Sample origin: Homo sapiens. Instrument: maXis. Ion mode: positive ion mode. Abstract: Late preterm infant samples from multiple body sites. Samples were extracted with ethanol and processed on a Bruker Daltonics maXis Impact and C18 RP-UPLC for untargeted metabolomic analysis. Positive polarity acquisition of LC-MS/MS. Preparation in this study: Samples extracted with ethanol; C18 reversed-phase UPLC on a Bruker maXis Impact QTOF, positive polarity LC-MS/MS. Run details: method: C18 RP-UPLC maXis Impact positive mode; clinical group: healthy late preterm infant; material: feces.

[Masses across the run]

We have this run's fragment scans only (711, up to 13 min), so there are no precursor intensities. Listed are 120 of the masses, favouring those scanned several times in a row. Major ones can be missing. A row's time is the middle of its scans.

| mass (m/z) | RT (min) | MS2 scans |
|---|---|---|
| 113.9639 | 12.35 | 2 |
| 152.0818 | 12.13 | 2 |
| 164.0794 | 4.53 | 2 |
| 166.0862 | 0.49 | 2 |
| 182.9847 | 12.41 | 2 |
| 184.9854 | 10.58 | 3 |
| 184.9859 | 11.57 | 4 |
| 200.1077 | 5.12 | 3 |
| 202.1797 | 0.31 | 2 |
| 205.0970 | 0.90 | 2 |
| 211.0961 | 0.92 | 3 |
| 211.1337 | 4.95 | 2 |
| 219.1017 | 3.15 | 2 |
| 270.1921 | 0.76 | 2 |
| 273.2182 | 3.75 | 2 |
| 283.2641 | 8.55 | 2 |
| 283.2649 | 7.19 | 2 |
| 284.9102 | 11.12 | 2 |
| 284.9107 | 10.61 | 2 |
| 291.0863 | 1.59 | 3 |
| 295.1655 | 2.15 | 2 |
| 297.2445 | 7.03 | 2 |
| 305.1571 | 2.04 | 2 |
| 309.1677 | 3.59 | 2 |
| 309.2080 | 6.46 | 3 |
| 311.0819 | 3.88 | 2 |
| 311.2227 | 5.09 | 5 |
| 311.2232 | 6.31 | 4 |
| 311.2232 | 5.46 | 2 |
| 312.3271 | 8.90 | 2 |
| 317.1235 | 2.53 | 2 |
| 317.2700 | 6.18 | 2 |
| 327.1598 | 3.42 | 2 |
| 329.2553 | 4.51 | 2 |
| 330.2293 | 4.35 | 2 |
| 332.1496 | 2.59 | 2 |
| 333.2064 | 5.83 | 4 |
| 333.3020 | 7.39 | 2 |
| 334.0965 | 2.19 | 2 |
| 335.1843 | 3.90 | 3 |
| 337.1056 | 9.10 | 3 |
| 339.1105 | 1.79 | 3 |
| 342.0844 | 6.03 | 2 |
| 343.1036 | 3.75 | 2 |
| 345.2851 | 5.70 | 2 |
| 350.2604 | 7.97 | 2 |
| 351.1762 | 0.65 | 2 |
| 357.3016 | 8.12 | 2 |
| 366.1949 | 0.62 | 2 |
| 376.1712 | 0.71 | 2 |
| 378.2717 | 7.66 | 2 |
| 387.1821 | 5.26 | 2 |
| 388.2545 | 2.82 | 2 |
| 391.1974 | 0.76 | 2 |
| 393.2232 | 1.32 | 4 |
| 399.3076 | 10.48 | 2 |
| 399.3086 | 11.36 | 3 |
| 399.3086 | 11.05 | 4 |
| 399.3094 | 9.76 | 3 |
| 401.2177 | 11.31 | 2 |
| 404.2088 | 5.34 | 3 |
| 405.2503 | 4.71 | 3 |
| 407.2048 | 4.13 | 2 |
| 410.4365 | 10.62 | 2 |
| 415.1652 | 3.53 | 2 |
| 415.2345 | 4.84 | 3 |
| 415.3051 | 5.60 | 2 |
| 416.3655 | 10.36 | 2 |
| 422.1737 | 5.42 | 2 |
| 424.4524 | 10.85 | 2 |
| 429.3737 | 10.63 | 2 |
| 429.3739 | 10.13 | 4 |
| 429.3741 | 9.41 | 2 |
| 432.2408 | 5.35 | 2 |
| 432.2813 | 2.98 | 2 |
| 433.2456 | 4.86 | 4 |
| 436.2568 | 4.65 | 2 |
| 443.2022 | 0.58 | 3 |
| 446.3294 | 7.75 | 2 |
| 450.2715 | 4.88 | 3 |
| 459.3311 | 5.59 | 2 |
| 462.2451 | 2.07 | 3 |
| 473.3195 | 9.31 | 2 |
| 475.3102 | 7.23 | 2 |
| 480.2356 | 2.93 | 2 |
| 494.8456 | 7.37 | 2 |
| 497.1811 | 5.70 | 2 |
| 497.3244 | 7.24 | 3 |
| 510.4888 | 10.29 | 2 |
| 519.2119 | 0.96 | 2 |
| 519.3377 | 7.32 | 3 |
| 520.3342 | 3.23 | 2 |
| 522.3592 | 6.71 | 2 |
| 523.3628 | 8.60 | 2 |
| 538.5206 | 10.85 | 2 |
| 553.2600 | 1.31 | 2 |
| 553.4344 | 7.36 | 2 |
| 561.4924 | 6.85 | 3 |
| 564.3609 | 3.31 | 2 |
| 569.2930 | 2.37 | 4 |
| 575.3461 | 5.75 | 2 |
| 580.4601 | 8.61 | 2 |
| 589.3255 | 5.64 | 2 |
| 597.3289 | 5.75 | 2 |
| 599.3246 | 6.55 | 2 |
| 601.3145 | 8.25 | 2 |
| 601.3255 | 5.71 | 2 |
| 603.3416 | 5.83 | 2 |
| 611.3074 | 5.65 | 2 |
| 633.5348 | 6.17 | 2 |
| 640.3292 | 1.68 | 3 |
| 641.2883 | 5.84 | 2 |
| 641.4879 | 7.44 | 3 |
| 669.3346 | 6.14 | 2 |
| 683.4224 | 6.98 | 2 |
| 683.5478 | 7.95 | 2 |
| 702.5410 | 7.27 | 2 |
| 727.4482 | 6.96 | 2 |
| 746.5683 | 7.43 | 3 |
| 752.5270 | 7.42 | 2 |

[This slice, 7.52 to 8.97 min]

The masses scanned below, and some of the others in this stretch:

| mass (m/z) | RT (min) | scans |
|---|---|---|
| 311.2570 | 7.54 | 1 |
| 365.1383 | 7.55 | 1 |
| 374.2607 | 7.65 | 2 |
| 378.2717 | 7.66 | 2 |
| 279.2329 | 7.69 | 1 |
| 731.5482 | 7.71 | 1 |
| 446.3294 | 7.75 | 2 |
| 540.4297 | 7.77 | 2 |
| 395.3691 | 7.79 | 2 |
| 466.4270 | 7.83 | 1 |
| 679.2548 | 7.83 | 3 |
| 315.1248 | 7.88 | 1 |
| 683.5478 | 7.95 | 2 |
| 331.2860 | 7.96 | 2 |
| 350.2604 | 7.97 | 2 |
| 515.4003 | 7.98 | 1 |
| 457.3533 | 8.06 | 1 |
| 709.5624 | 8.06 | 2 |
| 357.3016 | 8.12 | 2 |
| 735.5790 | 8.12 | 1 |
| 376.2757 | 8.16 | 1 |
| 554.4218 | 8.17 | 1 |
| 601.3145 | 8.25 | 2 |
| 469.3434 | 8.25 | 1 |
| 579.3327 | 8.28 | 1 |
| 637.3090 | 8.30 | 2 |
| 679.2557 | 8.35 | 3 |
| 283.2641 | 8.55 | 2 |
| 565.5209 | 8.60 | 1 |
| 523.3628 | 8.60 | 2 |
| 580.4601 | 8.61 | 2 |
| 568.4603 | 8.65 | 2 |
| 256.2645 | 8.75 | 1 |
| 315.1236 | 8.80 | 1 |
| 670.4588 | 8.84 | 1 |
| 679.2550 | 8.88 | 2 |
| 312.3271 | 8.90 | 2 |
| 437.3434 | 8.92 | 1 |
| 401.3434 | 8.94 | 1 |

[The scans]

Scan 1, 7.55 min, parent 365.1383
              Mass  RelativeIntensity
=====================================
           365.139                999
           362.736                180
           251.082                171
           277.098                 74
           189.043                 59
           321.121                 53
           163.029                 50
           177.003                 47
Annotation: The ion is C20H22NaO5+. This scan alone may not settle the call.

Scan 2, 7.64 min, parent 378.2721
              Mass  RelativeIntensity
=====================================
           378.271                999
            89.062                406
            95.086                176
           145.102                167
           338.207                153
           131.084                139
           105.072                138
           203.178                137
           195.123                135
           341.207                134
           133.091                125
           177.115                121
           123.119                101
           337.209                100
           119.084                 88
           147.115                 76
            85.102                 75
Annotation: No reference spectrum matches. Formula: undetermined. By mass alone: 95.086 C7H11+, 89.062 C4H9O2+, 85.102 C6H13+.

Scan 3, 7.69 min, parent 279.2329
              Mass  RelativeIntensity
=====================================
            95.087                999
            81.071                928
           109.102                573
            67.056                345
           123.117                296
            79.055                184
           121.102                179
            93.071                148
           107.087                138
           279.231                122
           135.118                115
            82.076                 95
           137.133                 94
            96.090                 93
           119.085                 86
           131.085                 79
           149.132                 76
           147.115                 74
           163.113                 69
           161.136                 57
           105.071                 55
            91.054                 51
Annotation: Probably FA 18:3, C18H30O2, as [M+H]+. Estimated probability 0.82.
Peak assignments:
- m/z 279.231 precursor
- m/z 163.113 C11H15O+
- m/z 149.132 C11H17+
- m/z 137.133 C10H17+
- m/z 135.118 C10H15+
- m/z 131.085 C10H11+
- m/z 123.117 C9H15+
- m/z 121.102 C9H13+
- m/z 119.085 C9H11+
- m/z 109.102 C8H13+
- m/z 107.087 C8H11+
- m/z 105.071 C8H9+
- m/z 95.087 C7H11+
- m/z 93.071 C7H9+
- m/z 91.054 C7H7+
- m/z 81.071 C6H9+
- m/z 79.055 C6H7+
- m/z 67.056 C5H7+

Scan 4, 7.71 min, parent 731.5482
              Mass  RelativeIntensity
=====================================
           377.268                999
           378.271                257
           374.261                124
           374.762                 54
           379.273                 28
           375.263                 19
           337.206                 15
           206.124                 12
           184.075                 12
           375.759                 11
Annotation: The ion is C42H76NaO8+. Estimated probability 0.99.

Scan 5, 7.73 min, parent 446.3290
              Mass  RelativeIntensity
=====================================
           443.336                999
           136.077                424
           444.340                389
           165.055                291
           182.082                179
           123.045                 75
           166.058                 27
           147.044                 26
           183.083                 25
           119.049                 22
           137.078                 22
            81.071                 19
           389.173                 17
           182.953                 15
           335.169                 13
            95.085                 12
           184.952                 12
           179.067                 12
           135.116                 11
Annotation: The ion is C27H44NO4+. Much of the strong signal is not assigned to this ion.

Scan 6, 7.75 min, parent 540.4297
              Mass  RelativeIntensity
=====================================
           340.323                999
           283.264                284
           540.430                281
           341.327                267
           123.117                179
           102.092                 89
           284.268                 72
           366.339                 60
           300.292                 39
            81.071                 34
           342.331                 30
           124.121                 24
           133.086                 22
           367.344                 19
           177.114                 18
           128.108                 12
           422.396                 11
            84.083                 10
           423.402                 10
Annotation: Likely formula C31H57NO6 ([M+H]+, ion C31H58NO6+). Estimated probability 0.81. Likely class: Fatty Acyls.
Peak assignments:
- m/z 540.430 precursor
- m/z 366.339 C23H44NO2+
- m/z 340.323 C21H42NO2+
- m/z 283.264 C18H35O2+
- m/z 123.117 C9H15+
- m/z 102.092 C5H12NO+
Chance of each structure for C31H57NO6 [M+H]+:
- CCCCCCCCCCCCCCCC(=O)OCCN1C(C)(C)CC(OC(=O)CCC(=O)O)CC1(C)C (in silico) (23%)
- something else (77%)

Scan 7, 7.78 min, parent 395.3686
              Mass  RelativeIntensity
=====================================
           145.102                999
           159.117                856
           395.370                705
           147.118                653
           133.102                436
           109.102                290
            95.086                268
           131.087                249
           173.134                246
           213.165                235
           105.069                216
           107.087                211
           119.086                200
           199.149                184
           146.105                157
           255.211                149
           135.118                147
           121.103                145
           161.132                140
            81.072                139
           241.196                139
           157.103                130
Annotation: Likely formula C29H50O2 ([M+H-2H2O]+, ion C29H47+). Estimated probability 0.89.
Peak assignments:
- m/z 395.370 precursor
- m/z 255.211 C19H27+
- m/z 241.196 C18H25+
- m/z 213.165 C16H21+
- m/z 199.149 C15H19+
- m/z 173.134 C13H17+
- m/z 161.132 C12H17+
- m/z 159.117 C12H15+
- m/z 157.103 C12H13+
- m/z 147.118 C11H15+
- m/z 145.102 C11H13+
- m/z 135.118 C10H15+
- m/z 133.102 C10H13+
- m/z 131.087 C10H11+
- m/z 121.103 C9H13+
- m/z 119.086 C9H11+
- m/z 109.102 C8H13+
- m/z 107.087 C8H11+
- m/z 105.069 C8H9+
- m/z 95.086 C7H11+
- m/z 81.072 C6H9+

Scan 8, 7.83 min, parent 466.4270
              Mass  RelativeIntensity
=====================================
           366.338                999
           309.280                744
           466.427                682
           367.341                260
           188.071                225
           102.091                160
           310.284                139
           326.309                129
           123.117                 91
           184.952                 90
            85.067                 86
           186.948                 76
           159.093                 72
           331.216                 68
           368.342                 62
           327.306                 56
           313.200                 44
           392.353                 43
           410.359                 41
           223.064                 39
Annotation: Likely formula C29H55NO3 ([M+H]+, ion C29H56NO3+). This scan alone may not settle the call. Estimated probability 0.81.
Peak assignments:
- m/z 466.427 precursor
- m/z 392.353 C25H46NO2+ (loss of C4H10O)
- m/z 366.338 C23H44NO2+
- m/z 326.309 C20H40NO2+
- m/z 309.280 C20H37O2+
- m/z 123.117 C9H15+
- m/z 102.091 C5H12NO+
Chance of each structure for C29H55NO3 [M+H]+:
- CCCCCCCCC=CCCCCCCCC(=O)OCCN1C(C)(C)CC(O)CC1(C)C (in silico) (16%)
- something else (84%)

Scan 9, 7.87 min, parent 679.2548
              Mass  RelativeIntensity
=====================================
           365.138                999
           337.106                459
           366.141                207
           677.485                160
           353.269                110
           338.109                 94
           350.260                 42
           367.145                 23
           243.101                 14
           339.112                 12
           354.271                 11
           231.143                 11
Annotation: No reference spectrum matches. Formula candidates: C40H39O10+, score 0.26.

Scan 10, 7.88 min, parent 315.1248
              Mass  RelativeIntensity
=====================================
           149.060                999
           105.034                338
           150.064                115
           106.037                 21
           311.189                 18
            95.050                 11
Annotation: Likely Diethylene glycol dibenzoate, O=C(OCCOCCOC(=O)c1ccccc1)c1ccccc1 or a close isomer (C18H18O5, [M+H]+). Estimated probability 0.89.
Peak assignments:
- m/z 149.060 C9H9O2+
- m/z 105.034 C7H5O+
Chance of each structure for C18H18O5 [M+H]+:
- Diethylene glycol dibenzoate, O=C(OCCOCCOC(=O)c1ccccc1)c1ccccc1 (45%)
- something else (55%)

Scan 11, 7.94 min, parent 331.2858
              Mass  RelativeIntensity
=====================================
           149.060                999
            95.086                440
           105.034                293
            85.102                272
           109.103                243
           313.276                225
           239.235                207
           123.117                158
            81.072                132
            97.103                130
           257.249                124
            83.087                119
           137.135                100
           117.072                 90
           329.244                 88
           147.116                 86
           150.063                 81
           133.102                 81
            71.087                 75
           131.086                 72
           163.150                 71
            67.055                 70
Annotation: The ion is C19H39O4+. Estimated probability 0.92.
Peak assignments:
- m/z 313.276 C19H37O3+ (loss of H2O)
- m/z 257.249 C16H33O2+ (loss of C3H6O2)
- m/z 239.235 C16H31O+ (loss of C3H8O3)
- m/z 163.150 C12H19+
- m/z 147.116 C11H15+
- m/z 137.135 C10H17+
- m/z 133.102 C10H13+
- m/z 131.086 C10H11+
- m/z 123.117 C9H15+
- m/z 117.072 C9H9+
- m/z 109.103 C8H13+
- m/z 97.103 C7H13+
- m/z 95.086 C7H11+
- m/z 85.102 C6H13+
- m/z 83.087 C6H11+
- m/z 81.072 C6H9+
- m/z 71.087 C5H11+
- m/z 67.055 C5H7+

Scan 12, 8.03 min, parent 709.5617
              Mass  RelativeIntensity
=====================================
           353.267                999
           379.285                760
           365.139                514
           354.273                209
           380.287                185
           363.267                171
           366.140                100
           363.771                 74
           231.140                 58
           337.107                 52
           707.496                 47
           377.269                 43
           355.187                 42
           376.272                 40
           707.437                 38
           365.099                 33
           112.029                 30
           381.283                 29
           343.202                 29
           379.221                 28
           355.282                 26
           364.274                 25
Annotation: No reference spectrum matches. Formula candidates: C40H78NaO8+, score 0.11.

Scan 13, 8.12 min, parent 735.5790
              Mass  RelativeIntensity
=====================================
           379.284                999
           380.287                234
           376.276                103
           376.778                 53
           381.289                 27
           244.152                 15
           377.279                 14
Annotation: Best ion formula, uncertain: C42H80NaO8+. This scan alone may not settle the call. Estimated probability 0.77.

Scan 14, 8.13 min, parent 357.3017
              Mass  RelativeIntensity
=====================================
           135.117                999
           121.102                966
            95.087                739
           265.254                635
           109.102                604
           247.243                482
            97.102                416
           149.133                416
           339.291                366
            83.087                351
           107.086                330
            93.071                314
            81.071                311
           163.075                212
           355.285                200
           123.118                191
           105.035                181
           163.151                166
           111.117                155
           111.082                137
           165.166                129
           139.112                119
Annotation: [M+H]+ of MG 18:1, C21H40O4; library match, given at the level the spectrum supports.
Peak assignments:
- m/z 339.291 C21H39O3+ (loss of H2O)
- m/z 265.254 C18H33O+ (loss of C3H8O3)
- m/z 247.243 C18H31+
- m/z 165.166 C12H21+
- m/z 149.133 C11H17+
- m/z 139.112 C9H15O+
- m/z 135.117 C10H15+
- m/z 123.118 C9H15+
- m/z 121.102 C9H13+
- m/z 111.117 C8H15+
- m/z 111.082 C7H11O+
- m/z 109.102 C8H13+
- m/z 107.086 C8H11+
- m/z 97.102 C7H13+
- m/z 95.087 C7H11+
- m/z 93.071 C7H9+
- m/z 83.087 C6H11+
- m/z 81.071 C6H9+

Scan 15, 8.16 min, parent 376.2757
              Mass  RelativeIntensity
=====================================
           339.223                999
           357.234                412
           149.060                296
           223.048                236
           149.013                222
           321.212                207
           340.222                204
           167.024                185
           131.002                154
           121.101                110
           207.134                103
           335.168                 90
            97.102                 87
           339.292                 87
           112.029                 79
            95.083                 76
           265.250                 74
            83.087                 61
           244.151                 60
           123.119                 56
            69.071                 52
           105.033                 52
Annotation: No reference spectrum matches. Formula: undetermined. By mass alone: 123.119 C9H15+, 97.102 C7H13+, 83.087 C6H11+, 69.071 C5H9+.

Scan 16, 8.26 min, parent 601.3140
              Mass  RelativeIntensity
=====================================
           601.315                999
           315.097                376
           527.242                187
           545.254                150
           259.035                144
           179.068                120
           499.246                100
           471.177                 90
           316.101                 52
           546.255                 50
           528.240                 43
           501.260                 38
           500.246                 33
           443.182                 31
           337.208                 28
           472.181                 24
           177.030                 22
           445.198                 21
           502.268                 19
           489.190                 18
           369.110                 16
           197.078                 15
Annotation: Likely formula C28H51O10P ([M+Na]+, ion C28H51NaO10P+). This scan alone may not settle the call. Estimated probability 0.78.
Peak assignments:
- m/z 601.315 precursor
- m/z 545.254 C24H43NaO10P+ (loss of C4H8)
- m/z 527.242 C24H41NaO9P+ (loss of C4H10O)
- m/z 489.190 C20H35NaO10P+
- m/z 471.177 C20H33NaO9P+
- m/z 443.182 C19H33NaO8P+
- m/z 369.110 C15H23NaO7P+
- m/z 179.068 C8H12NaO3+

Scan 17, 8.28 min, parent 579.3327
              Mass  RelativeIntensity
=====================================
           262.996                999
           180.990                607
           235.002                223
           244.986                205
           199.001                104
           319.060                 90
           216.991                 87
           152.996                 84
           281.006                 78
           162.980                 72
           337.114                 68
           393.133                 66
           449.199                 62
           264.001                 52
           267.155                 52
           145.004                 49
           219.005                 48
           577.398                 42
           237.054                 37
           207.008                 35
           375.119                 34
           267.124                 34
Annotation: Appears at about the same time as scan 16, and together they fit one molecule, C28H51O10P, as [M+Na]+ there and [M+H]+ here. The ion is then C28H52O10P+.
Peak assignments:
- m/z 449.199 C20H34O9P+
- m/z 393.133 C16H26O9P+
- m/z 244.986 C8H6O7P+
- m/z 219.005 C7H8O6P+
- m/z 216.991 C7H6O6P+
- m/z 180.990 C4H6O6P+
- m/z 162.980 C4H4O5P+
- m/z 152.996 C3H6O5P+
- m/z 145.004 C5H6O3P+
Chance of each structure for C28H51O10P [M+H]+:
- CCCCOC(=O)CC(C(=O)OCCCC)P(=O)(OCCCC)C(CC(=O)OCCCC)C(=O)OCCCC (in silico) (13%)
- something else (87%)

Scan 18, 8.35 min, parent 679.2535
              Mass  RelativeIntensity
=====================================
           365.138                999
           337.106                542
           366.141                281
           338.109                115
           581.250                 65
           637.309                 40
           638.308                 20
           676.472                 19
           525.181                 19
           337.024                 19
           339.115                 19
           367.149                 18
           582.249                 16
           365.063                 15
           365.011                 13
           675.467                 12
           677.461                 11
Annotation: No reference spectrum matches. Formula candidates: C40H39O10+, score 0.21.

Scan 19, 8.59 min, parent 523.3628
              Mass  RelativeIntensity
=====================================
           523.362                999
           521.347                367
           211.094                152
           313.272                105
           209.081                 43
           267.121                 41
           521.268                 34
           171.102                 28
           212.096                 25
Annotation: Best ion formula, uncertain: C28H52NaO7+.

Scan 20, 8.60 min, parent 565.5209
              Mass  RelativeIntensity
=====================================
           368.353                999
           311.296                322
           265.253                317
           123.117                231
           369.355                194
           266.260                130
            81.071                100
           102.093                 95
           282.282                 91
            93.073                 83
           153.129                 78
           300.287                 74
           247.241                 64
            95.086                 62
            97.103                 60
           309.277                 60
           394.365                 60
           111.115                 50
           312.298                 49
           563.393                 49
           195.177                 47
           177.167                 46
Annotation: The ion is C36H69O4+. This scan alone may not settle the call. Much of the strong signal is not assigned to this ion.

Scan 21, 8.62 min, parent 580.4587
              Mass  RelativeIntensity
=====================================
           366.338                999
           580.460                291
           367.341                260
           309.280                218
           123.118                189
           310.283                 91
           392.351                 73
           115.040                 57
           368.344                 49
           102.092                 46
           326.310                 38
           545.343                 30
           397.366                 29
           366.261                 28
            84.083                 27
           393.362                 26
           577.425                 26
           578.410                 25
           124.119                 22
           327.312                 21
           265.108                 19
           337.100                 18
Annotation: Best ion formula, uncertain: C34H62NO6+. Estimated probability 0.88.
Peak assignments:
- m/z 580.460 precursor
- m/z 392.351 C25H46NO2+
- m/z 366.338 C23H44NO2+
- m/z 309.280 C20H37O2+
- m/z 123.118 C9H15+
- m/z 115.040 C5H7O3+
- m/z 102.092 C5H12NO+

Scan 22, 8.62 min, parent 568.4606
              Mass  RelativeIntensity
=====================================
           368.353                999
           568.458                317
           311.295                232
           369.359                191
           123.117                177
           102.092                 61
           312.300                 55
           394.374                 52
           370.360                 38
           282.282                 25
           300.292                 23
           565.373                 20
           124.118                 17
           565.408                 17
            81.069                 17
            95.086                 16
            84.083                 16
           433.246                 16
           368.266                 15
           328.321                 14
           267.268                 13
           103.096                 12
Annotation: Likely formula C33H61NO6 ([M+H]+, ion C33H62NO6+). Estimated probability 0.88.
Peak assignments:
- m/z 568.458 precursor
- m/z 368.353 C23H46NO2+
- m/z 311.295 C20H39O2+
- m/z 123.117 C9H15+
- m/z 102.092 C5H12NO+
Chance of each structure for C33H61NO6 [M+H]+:
- CCCCCCCCCCCCCCCCCC(=O)OCCN1C(C)(C)CC(OC(=O)CCC(=O)O)CC1(C)C (in silico) (22%)
- something else (78%)

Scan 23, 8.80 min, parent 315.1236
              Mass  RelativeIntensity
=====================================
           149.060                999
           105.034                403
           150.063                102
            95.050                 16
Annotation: Likely Diethylene glycol dibenzoate, O=C(OCCOCCOC(=O)c1ccccc1)c1ccccc1 or a close isomer (C18H18O5, [M+H]+). Estimated probability 0.89.
Peak assignments:
- m/z 149.060 C9H9O2+
- m/z 105.034 C7H5O+
Chance of each structure for C18H18O5 [M+H]+:
- Diethylene glycol dibenzoate, O=C(OCCOCCOC(=O)c1ccccc1)c1ccccc1 (42%)
- something else (58%)

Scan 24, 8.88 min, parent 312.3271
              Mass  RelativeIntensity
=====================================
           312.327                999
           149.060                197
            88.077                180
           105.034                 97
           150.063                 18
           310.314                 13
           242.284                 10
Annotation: Likely formula C20H41NO ([M+H]+, ion C20H42NO+).

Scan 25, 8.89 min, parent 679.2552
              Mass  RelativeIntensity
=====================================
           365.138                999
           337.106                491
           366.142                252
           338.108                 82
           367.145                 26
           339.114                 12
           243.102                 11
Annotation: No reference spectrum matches. Formula candidates: C40H39O10+, score 0.14.

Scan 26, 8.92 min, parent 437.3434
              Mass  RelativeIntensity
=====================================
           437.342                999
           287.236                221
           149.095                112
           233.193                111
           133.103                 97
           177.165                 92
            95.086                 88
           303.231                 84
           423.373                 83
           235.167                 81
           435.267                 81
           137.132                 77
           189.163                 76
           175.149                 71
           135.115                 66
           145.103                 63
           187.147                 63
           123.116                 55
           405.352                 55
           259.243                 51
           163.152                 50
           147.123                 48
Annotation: Best ion formula, uncertain: C30H45O2+. Estimated probability 0.79.
Peak assignments:
- m/z 437.342 precursor
- m/z 303.231 C20H31O2+
- m/z 287.236 C20H31O+
- m/z 259.243 C19H31+
- m/z 233.193 C16H25O+
- m/z 189.163 C14H21+
- m/z 187.147 C14H19+
- m/z 177.165 C13H21+
- m/z 175.149 C13H19+
- m/z 149.095 C10H13O+
- m/z 145.103 C11H13+
- m/z 137.132 C10H17+
- m/z 133.103 C10H13+
- m/z 123.116 C9H15+
- m/z 95.086 C7H11+

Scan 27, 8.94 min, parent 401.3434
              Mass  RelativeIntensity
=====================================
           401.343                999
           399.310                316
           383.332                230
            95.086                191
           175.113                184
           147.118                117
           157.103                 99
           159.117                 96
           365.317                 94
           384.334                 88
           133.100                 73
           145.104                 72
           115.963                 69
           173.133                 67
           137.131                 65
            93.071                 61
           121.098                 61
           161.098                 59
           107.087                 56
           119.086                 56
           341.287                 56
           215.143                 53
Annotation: Likely formula C27H44O2 ([M+H]+, ion C27H45O2+). This scan alone may not settle the call. Estimated probability 0.91.
Peak assignments:
- m/z 401.343 precursor
- m/z 383.332 C27H43O+ (loss of H2O)
- m/z 365.317 C27H41+ (loss of 2 H2O)
- m/z 341.287 C24H37O+ (loss of C3H8O)
- m/z 215.143 C15H19O+
- m/z 175.113 C12H15O+
- m/z 173.133 C13H17+
- m/z 161.098 C11H13O+
- m/z 159.117 C12H15+
- m/z 157.103 C12H13+
- m/z 147.118 C11H15+
- m/z 137.131 C10H17+
- m/z 133.100 C10H13+
- m/z 119.086 C9H11+
- m/z 107.087 C8H11+
- m/z 95.086 C7H11+
- m/z 93.071 C7H9+

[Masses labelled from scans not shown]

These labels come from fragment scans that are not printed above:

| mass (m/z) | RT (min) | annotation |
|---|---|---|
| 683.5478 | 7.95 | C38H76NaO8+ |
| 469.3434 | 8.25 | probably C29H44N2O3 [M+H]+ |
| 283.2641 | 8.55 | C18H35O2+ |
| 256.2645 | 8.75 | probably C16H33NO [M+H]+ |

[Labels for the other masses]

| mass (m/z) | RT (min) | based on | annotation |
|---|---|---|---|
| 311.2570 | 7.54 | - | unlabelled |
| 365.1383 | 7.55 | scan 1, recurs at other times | probably C20H22NaO5+ (perhaps background, or a peak's tail) |
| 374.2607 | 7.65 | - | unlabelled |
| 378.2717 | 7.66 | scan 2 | unlabelled |
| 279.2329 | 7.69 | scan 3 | likely FA 18:3, C18H30O2 [M+H]+ |
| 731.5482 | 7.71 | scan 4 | C42H76NaO8+ |
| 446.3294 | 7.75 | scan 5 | probably C27H44NO4+ (the spectrum may be mixed) |
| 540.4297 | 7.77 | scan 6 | probably C31H57NO6 [M+H]+ |
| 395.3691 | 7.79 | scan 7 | probably C29H50O2 [M+H-2H2O]+ |
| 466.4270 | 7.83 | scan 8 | probably C29H55NO3 [M+H]+ |
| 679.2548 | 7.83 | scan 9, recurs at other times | unlabelled (perhaps background, or a peak's tail) |
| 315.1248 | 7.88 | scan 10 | likely Diethylene glycol dibenzoate or an isomer, C18H18O5 [M+H]+, usually a lab contaminant |
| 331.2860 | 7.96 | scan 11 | C19H39O4+ |
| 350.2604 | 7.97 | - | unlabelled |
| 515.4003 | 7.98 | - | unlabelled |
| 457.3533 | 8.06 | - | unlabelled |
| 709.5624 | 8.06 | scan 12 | unlabelled |
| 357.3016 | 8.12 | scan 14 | putatively MG 18:1, C21H40O4 [M+H]+ |
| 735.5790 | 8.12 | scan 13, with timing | probably [2M+Na]+ of the molecule that gives 357.3016 (putatively MG 18:1) |
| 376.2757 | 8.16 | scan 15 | unlabelled |
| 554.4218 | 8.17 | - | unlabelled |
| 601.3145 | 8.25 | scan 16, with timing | probably [M+Na]+ of the molecule that gives 579.3327 (C28H51O10P) |
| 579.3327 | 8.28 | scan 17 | probably C28H51O10P [M+H]+ |
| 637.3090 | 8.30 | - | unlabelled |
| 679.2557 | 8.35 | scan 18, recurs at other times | unlabelled (perhaps background, or a peak's tail) |
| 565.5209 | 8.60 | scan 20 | probably C36H69O4+ (the spectrum may be mixed) |
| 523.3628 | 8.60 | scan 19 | tentatively C28H52NaO7+ |
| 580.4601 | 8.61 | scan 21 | tentatively C34H62NO6+ |
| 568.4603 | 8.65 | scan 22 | probably C33H61NO6 [M+H]+ |
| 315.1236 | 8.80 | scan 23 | likely Diethylene glycol dibenzoate or an isomer, C18H18O5 [M+H]+, usually a lab contaminant |
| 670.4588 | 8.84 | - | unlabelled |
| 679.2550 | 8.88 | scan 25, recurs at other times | unlabelled (perhaps background, or a peak's tail) |
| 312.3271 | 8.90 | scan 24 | probably C20H41NO [M+H]+ |
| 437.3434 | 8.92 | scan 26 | tentatively C30H45O2+ |
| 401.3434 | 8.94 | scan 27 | probably C27H44O2 [M+H]+ |

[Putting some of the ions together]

- At 8.12 min, 2 masses probably come from one molecule, putatively MG 18:1 (C21H40O4): 357.3016 [M+H]+ and 735.5790 [2M+Na]+.
- At 8.28 min, 2 masses probably come from one molecule, C28H51O10P: 579.3327 [M+H]+ and 601.3145 [M+Na]+.